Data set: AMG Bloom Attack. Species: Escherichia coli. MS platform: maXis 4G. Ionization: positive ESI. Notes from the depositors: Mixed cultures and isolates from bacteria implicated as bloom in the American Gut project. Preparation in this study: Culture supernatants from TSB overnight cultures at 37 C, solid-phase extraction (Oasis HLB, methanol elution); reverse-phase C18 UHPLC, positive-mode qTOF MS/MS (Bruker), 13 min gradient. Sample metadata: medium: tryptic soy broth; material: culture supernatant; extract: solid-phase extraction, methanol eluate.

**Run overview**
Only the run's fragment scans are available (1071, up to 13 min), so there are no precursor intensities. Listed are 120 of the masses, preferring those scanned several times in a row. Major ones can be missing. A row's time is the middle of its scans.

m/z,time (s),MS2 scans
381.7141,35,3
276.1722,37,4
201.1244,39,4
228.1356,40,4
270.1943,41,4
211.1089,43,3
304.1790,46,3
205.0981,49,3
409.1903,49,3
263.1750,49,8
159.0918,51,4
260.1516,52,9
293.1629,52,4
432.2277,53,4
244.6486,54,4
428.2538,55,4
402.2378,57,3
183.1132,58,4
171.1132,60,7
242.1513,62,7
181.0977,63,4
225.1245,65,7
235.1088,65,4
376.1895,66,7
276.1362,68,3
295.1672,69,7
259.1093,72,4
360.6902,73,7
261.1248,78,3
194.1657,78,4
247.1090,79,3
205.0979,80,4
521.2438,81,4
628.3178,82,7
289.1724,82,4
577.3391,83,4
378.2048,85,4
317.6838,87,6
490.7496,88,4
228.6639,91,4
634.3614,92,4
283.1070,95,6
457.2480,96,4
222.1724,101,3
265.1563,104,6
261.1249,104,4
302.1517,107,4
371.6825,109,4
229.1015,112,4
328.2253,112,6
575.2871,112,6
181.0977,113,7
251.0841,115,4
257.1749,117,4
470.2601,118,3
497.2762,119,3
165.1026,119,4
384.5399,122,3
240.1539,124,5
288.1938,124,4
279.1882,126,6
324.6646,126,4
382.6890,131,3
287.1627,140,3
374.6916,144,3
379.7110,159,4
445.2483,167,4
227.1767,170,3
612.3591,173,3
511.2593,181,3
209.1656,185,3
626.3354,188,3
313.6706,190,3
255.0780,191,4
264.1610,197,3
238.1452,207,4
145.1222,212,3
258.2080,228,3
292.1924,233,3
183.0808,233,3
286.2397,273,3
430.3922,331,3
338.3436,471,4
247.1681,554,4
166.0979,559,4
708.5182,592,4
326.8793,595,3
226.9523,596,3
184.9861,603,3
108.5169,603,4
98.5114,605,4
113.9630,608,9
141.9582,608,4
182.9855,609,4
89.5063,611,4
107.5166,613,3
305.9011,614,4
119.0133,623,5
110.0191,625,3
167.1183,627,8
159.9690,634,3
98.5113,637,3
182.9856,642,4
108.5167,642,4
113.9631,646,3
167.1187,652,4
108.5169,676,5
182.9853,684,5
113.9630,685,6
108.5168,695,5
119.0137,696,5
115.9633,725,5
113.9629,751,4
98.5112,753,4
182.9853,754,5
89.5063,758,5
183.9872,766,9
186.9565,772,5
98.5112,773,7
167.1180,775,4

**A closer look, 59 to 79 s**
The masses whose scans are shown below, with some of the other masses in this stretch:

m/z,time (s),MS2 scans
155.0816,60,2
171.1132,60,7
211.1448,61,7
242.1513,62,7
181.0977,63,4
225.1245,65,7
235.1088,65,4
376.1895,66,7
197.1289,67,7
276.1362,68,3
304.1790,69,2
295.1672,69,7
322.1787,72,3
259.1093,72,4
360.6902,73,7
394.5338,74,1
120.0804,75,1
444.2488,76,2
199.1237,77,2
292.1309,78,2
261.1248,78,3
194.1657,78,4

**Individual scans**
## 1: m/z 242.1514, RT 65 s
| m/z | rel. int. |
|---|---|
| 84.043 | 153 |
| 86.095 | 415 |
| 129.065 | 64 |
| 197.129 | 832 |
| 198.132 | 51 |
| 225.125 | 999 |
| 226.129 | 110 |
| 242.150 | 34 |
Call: Fragments: 225.125 C11H17N2O3+, 197.129 C10H17N2O2+, 129.065 C5H9N2O2+, 86.095 C5H12N+, 84.043 C4H6NO+. [M+H]+ of C11H19N3O3; a weak lead is CC(C)CC1NC(=O)C(CCC(N)=O)NC1=O or something close to it. Class: Carboxylic acids and derivatives.

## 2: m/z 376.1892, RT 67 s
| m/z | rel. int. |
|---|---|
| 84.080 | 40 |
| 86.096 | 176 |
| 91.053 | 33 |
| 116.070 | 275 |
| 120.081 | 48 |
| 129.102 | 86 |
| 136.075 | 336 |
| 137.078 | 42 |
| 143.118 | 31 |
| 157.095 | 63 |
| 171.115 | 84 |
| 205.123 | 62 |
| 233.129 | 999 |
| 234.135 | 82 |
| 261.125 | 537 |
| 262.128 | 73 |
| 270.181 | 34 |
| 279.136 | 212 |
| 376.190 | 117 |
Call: Assigned ions: 233.129 C13H17N2O2+, 136.075 C8H10NO+, 116.070 C5H10NO2+. [M+H]+ of C19H25N3O5; probably Pro-Tyr-Pro, O=C(NC(Cc1ccc(O)cc1)C(=O)N1CCCC1C(=O)O)C1CCCN1 or a near isomer.

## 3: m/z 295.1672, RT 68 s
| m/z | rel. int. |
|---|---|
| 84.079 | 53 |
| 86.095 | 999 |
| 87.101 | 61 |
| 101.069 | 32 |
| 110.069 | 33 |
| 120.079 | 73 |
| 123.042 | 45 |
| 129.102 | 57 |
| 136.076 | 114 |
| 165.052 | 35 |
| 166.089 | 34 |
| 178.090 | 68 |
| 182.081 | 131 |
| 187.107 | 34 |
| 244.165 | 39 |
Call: Assigned ions: 182.081 C9H12NO3+, 136.076 C8H10NO+, 86.095 C5H12N+. [M+H]+ of C15H22N2O4; a weak lead is H-Leu-Tyr-OH, CC(C)CC(N)C(=O)NC(Cc1ccc(O)cc1)C(=O)O or something close to it. Class: Carboxylic acids and derivatives.

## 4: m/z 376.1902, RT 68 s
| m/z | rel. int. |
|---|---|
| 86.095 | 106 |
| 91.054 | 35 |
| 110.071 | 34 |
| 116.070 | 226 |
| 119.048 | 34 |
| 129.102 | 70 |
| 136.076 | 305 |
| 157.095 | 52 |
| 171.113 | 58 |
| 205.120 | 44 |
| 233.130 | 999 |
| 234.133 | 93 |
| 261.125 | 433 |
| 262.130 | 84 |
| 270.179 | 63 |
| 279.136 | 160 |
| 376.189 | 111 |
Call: Fragment formulas: 261.125 C14H17N2O3+, 171.113 C8H15N2O2+, 136.076 C8H10NO+, 129.102 C6H13N2O+, 116.070 C5H10NO2+, 86.095 C5H12N+. [M+H]+ of C19H25N3O5; probably Pro-Tyr-Pro, O=C(NC(Cc1ccc(O)cc1)C(=O)N1CCCC1C(=O)O)C1CCCN1 or a near isomer.

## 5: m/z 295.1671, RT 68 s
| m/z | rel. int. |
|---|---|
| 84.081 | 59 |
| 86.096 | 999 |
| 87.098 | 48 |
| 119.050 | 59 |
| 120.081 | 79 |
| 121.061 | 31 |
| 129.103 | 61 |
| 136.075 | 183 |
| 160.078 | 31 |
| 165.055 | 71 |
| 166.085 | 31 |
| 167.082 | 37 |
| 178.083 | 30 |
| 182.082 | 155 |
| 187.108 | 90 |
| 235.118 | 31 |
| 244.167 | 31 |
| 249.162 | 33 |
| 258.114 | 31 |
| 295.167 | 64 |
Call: Assigned ions: 136.075 C8H10NO+, 86.096 C5H12N+. [M+H]+ of C15H22N2O4; a weak lead is H-Leu-Tyr-OH, CC(C)CC(N)C(=O)NC(Cc1ccc(O)cc1)C(=O)O or something close to it. Class: Carboxylic acids and derivatives.

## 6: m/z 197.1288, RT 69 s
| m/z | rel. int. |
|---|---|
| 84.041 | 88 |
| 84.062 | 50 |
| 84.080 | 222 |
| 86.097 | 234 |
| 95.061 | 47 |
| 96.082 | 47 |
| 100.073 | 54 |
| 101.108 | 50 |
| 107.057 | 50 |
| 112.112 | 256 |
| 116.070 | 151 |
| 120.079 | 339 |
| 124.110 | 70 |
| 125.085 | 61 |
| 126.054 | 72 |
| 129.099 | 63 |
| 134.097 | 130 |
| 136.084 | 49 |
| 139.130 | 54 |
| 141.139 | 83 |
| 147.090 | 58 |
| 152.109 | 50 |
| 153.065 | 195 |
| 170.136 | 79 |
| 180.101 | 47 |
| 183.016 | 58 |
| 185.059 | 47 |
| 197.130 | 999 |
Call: Fragments: 120.079 C8H10N+, 112.112 C7H14N+, 86.097 C5H12N+. Best ion formula, uncertain: C10H17N2O2+.

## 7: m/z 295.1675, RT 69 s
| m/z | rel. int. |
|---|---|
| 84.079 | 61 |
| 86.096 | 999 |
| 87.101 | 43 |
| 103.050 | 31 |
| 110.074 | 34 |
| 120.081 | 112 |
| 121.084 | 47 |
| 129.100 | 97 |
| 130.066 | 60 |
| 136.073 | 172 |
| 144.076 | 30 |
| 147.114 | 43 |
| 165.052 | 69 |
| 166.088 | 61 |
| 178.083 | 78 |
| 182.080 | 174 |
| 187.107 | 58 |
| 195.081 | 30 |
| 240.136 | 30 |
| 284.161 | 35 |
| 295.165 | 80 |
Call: Peaks explained: 182.080 C9H12NO3+, 130.066 C9H8N+, 129.100 C6H13N2O+, 120.081 C8H10N+, 86.096 C5H12N+, 84.079 C5H10N+. [M+H]+ of C15H22N2O4; a weak lead is H-Leu-Tyr-OH, CC(C)CC(N)C(=O)NC(Cc1ccc(O)cc1)C(=O)O or something close to it. Class: Carboxylic acids and derivatives.

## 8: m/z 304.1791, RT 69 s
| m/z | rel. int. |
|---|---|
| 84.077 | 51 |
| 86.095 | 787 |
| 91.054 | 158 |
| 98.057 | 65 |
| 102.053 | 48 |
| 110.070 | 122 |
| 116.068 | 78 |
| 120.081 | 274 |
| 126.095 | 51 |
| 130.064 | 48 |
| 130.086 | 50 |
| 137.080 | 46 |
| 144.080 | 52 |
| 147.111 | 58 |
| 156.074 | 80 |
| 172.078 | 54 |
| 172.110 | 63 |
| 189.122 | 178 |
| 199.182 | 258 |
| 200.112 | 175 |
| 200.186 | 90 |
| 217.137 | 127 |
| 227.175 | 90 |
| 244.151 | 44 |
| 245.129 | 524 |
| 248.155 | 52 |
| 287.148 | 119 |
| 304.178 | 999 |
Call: Peaks explained: 245.129 C14H17N2O2+, 200.112 C7H14N5O2+, 120.081 C8H10N+, 86.095 C5H12N+. Ion C15H22N5O2+, likely [M+H]+ of C15H21N5O2; structure open.
Chance of each structure for C15H21N5O2 [M+H]+: N=C(N)NCCCC1NC(=O)C(Cc2ccccc2)NC1=O, p=41%; none of these, p=59%

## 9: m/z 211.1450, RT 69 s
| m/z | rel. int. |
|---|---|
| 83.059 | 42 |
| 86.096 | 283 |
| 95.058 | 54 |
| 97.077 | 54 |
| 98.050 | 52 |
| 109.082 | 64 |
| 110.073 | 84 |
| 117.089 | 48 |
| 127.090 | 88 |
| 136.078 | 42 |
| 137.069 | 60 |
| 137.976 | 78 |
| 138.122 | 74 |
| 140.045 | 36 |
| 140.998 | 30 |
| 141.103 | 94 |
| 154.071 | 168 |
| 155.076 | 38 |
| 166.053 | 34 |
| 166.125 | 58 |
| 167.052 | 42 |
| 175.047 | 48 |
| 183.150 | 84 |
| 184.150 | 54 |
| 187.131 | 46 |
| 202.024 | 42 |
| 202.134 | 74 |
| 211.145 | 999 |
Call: Assigned product ions: 141.103 C7H13N2O+, 86.096 C5H12N+. Best ion formula, uncertain: C11H19N2O2+.

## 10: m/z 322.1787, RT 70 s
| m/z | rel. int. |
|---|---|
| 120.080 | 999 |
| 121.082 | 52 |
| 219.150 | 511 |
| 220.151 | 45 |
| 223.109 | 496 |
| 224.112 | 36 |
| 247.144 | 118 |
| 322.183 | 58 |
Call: Assigned product ions: 219.150 C13H19N2O+, 120.080 C8H10N+. [M+H]+ of C16H23N3O4; probably Val-Phe-Gly, CC(C)C(N)C(=O)NC(Cc1ccccc1)C(=O)NCC(=O)O or a near isomer. Class: Polypeptides.

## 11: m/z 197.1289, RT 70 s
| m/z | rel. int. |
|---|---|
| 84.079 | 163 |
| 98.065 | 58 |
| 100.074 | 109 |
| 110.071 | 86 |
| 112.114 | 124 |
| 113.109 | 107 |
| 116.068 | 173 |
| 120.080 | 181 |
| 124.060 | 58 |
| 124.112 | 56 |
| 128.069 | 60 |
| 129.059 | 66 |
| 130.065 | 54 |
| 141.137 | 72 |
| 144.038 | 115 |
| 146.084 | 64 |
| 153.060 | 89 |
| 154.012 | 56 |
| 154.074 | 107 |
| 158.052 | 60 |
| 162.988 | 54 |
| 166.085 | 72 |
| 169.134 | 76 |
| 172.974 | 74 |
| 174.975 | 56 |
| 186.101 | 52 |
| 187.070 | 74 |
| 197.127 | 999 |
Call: Best ion formula, uncertain: C10H17N2O2+. This scan alone may not settle the call.

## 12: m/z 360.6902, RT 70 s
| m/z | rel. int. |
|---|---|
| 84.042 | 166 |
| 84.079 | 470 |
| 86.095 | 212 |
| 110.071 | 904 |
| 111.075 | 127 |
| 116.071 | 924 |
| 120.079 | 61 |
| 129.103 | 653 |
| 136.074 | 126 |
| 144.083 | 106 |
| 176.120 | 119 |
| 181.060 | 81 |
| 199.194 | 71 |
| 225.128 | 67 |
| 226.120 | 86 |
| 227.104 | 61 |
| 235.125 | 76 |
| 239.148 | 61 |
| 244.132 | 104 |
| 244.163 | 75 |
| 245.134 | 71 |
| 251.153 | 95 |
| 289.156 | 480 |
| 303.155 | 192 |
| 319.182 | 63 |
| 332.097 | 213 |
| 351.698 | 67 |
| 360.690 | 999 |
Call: Fragments with one fitting formula: 116.071 C5H10NO2+, 86.095 C5H12N+, 84.079 C5H10N+. Often a marker: 86.095 (leucine or isoleucine immonium), 84.079 (lysine or pipecolate immonium); isomers are possible.

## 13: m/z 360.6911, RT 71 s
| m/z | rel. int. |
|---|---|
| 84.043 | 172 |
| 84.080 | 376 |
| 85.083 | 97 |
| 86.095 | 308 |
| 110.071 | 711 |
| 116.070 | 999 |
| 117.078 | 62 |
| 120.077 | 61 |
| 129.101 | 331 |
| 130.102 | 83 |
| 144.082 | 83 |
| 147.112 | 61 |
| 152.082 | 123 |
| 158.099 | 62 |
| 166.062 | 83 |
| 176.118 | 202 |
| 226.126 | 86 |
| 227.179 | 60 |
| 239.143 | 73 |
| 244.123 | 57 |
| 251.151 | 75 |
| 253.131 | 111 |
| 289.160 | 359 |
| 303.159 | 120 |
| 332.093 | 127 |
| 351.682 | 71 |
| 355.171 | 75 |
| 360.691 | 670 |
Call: Fragments with one fitting formula: 116.070 C5H10NO2+, 86.095 C5H12N+, 84.080 C5H10N+. Often a marker: 86.095 (leucine or isoleucine immonium), 84.080 (lysine or pipecolate immonium); isomers are possible.

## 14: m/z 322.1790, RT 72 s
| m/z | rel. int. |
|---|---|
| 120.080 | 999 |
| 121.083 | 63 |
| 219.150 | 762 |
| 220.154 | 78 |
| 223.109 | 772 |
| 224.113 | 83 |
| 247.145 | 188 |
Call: Assigned product ions: 223.109 C11H15N2O3+, 120.080 C8H10N+. [M+H]+ of C16H23N3O4; probably Val-Phe-Gly, CC(C)C(N)C(=O)NC(Cc1ccccc1)C(=O)NCC(=O)O or a near isomer. Class: Polypeptides.

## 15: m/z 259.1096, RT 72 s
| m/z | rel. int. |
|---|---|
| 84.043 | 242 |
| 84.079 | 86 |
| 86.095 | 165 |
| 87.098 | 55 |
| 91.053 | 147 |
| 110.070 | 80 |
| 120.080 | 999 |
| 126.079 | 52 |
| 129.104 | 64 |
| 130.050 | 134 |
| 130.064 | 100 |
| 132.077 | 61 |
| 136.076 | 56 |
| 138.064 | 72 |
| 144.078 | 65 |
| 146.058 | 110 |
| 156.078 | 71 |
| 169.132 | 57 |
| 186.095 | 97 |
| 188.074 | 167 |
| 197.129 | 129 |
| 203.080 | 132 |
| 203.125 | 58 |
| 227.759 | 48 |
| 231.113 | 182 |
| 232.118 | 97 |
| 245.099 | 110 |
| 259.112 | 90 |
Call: Peaks explained: 231.113 C13H15N2O2+, 120.080 C8H10N+, 91.053 C7H7+, 84.043 C4H6NO+. Best ion formula, uncertain: C14H15N2O3+.

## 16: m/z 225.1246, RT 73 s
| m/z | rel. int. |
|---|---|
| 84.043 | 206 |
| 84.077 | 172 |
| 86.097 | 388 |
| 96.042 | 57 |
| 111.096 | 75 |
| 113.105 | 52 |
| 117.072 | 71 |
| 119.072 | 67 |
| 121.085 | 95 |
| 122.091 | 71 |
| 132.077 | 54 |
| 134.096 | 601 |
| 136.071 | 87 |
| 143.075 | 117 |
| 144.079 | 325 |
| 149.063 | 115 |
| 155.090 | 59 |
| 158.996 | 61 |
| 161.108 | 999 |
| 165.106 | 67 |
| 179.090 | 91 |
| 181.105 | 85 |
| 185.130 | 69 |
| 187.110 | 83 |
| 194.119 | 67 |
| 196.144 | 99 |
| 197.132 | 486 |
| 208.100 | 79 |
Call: Elutes with scan 1, and together they fit one molecule, C11H19N3O3, as [M+H]+ there and [M+H-NH3]+ here. So this ion is probably C11H17N2O3+.
Chance of each structure: Pyroglutamylleucine, CC(C)CC(NC(=O)C1CCC(=O)N1)C(=O)O as [M+H-H2O]+, p=6%; 2-amino-3-[4-(2-amino-1-hydroxyethyl)phenyl]propanoic acid, NCC(O)c1ccc(CC(N)C(=O)O)cc1 as [M+H]+, p=4%; none of these, p=90%

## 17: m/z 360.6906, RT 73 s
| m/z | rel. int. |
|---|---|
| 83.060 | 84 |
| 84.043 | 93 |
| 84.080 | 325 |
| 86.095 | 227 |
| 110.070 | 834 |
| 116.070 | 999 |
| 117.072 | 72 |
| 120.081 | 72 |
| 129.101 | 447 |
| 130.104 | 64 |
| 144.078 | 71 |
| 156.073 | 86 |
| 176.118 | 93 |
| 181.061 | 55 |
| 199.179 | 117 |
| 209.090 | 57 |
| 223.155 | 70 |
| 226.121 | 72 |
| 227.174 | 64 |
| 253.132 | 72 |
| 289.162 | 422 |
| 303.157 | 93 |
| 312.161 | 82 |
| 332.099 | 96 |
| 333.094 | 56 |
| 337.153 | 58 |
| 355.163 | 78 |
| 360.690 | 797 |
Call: Fragments with one fitting formula: 116.070 C5H10NO2+, 86.095 C5H12N+, 84.080 C5H10N+. Often a marker: 86.095 (leucine or isoleucine immonium), 84.080 (lysine or pipecolate immonium); isomers are possible.

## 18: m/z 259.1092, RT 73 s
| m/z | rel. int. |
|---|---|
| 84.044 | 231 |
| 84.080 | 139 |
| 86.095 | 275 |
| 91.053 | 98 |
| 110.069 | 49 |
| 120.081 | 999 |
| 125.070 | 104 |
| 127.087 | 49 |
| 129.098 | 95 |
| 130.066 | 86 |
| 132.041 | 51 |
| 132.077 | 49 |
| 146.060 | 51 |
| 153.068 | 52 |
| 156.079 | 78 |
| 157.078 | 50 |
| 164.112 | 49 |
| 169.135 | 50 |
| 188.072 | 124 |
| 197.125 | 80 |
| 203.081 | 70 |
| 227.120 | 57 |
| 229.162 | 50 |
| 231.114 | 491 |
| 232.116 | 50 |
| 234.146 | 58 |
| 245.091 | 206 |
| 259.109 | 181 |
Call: Peaks explained: 245.091 C13H13N2O3+, 231.114 C13H15N2O2+, 120.081 C8H10N+, 84.044 C4H6NO+. Best ion formula, uncertain: C14H15N2O3+.

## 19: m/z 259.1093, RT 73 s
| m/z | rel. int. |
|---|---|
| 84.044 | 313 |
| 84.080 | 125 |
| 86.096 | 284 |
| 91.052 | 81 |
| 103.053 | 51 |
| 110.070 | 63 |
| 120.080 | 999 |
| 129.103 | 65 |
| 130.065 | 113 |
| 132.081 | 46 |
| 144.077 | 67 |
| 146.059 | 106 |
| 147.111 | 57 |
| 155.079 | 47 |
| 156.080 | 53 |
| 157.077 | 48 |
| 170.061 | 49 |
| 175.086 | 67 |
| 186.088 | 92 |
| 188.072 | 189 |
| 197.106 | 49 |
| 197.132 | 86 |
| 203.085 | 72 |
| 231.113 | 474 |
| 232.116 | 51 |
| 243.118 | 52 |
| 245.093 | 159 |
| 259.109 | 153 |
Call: Assigned ions: 231.113 C13H15N2O2+, 120.080 C8H10N+, 84.044 C4H6NO+. Best ion formula, uncertain: C14H15N2O3+.

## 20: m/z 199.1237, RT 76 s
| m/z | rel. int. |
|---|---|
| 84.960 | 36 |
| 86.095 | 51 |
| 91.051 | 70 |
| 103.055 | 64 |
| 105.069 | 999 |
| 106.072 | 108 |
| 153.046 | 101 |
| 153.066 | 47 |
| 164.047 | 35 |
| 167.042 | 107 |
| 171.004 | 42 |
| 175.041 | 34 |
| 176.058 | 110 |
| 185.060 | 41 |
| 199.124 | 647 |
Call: Ion C13H15N2+, likely [M+H]+ of C13H14N2; structure open. This scan alone may not settle the call.
Chance of each structure: 1-[(3-methylphenyl)methyl]pyridin-4-imine, Cc1cccc(Cn2ccc(=N)cc2)c1 as [M+H]+, p=13%; 1-[(3-methylphenyl)methyl]pyridin-1-ium-2-amine, Cc1cccc(C[n+]2ccccc2N)c1 as [M]+, p=8%; N-(2-ethylphenyl)-1-(1H-pyrrol-2-yl)methanimine, CCc1ccccc1N=Cc1ccc[nH]1 as [M+H]+, p=7%; none of these, p=72%

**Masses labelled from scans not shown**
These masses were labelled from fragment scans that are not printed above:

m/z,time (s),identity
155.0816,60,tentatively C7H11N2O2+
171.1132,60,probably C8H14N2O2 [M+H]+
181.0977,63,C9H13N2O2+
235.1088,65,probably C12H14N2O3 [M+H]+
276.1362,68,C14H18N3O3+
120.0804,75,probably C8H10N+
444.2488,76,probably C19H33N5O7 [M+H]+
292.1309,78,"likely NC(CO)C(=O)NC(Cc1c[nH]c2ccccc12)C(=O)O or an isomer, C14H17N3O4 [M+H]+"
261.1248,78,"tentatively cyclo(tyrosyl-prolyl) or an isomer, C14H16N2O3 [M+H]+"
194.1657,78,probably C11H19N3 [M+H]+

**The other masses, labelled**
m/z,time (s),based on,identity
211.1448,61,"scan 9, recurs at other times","tentatively C11H19N2O2+ (perhaps background, or a peak's tail)"
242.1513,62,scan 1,"tentatively CC(C)CC1NC(=O)C(CCC(N)=O)NC1=O or an isomer, C11H19N3O3 [M+H]+"
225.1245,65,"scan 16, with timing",probably [M+H-NH3]+ of the molecule that gives 242.1513 (tentatively CC(C)CC1NC(=O)C(CCC(N)=O)NC1=O or an isomer)
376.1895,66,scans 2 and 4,"likely Pro-Tyr-Pro or an isomer, C19H25N3O5 [M+H]+"
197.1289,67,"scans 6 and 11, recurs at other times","tentatively C10H17N2O2+ (perhaps background, or a peak's tail)"
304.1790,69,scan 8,probably C15H21N5O2 [M+H]+
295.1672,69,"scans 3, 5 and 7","tentatively H-Leu-Tyr-OH or an isomer, C15H22N2O4 [M+H]+"
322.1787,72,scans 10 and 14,"likely Val-Phe-Gly or an isomer, C16H23N3O4 [M+H]+"
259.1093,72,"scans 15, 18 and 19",tentatively C14H15N2O3+
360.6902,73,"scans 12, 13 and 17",unknown
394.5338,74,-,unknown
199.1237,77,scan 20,probably C13H14N2 [M+H]+

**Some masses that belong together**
- At 62 s, 2 masses probably come from one molecule, tentatively CC(C)CC1NC(=O)C(CCC(N)=O)NC1=O or an isomer (C11H19N3O3): 242.1513 [M+H]+ and 225.1245 [M+H-NH3]+.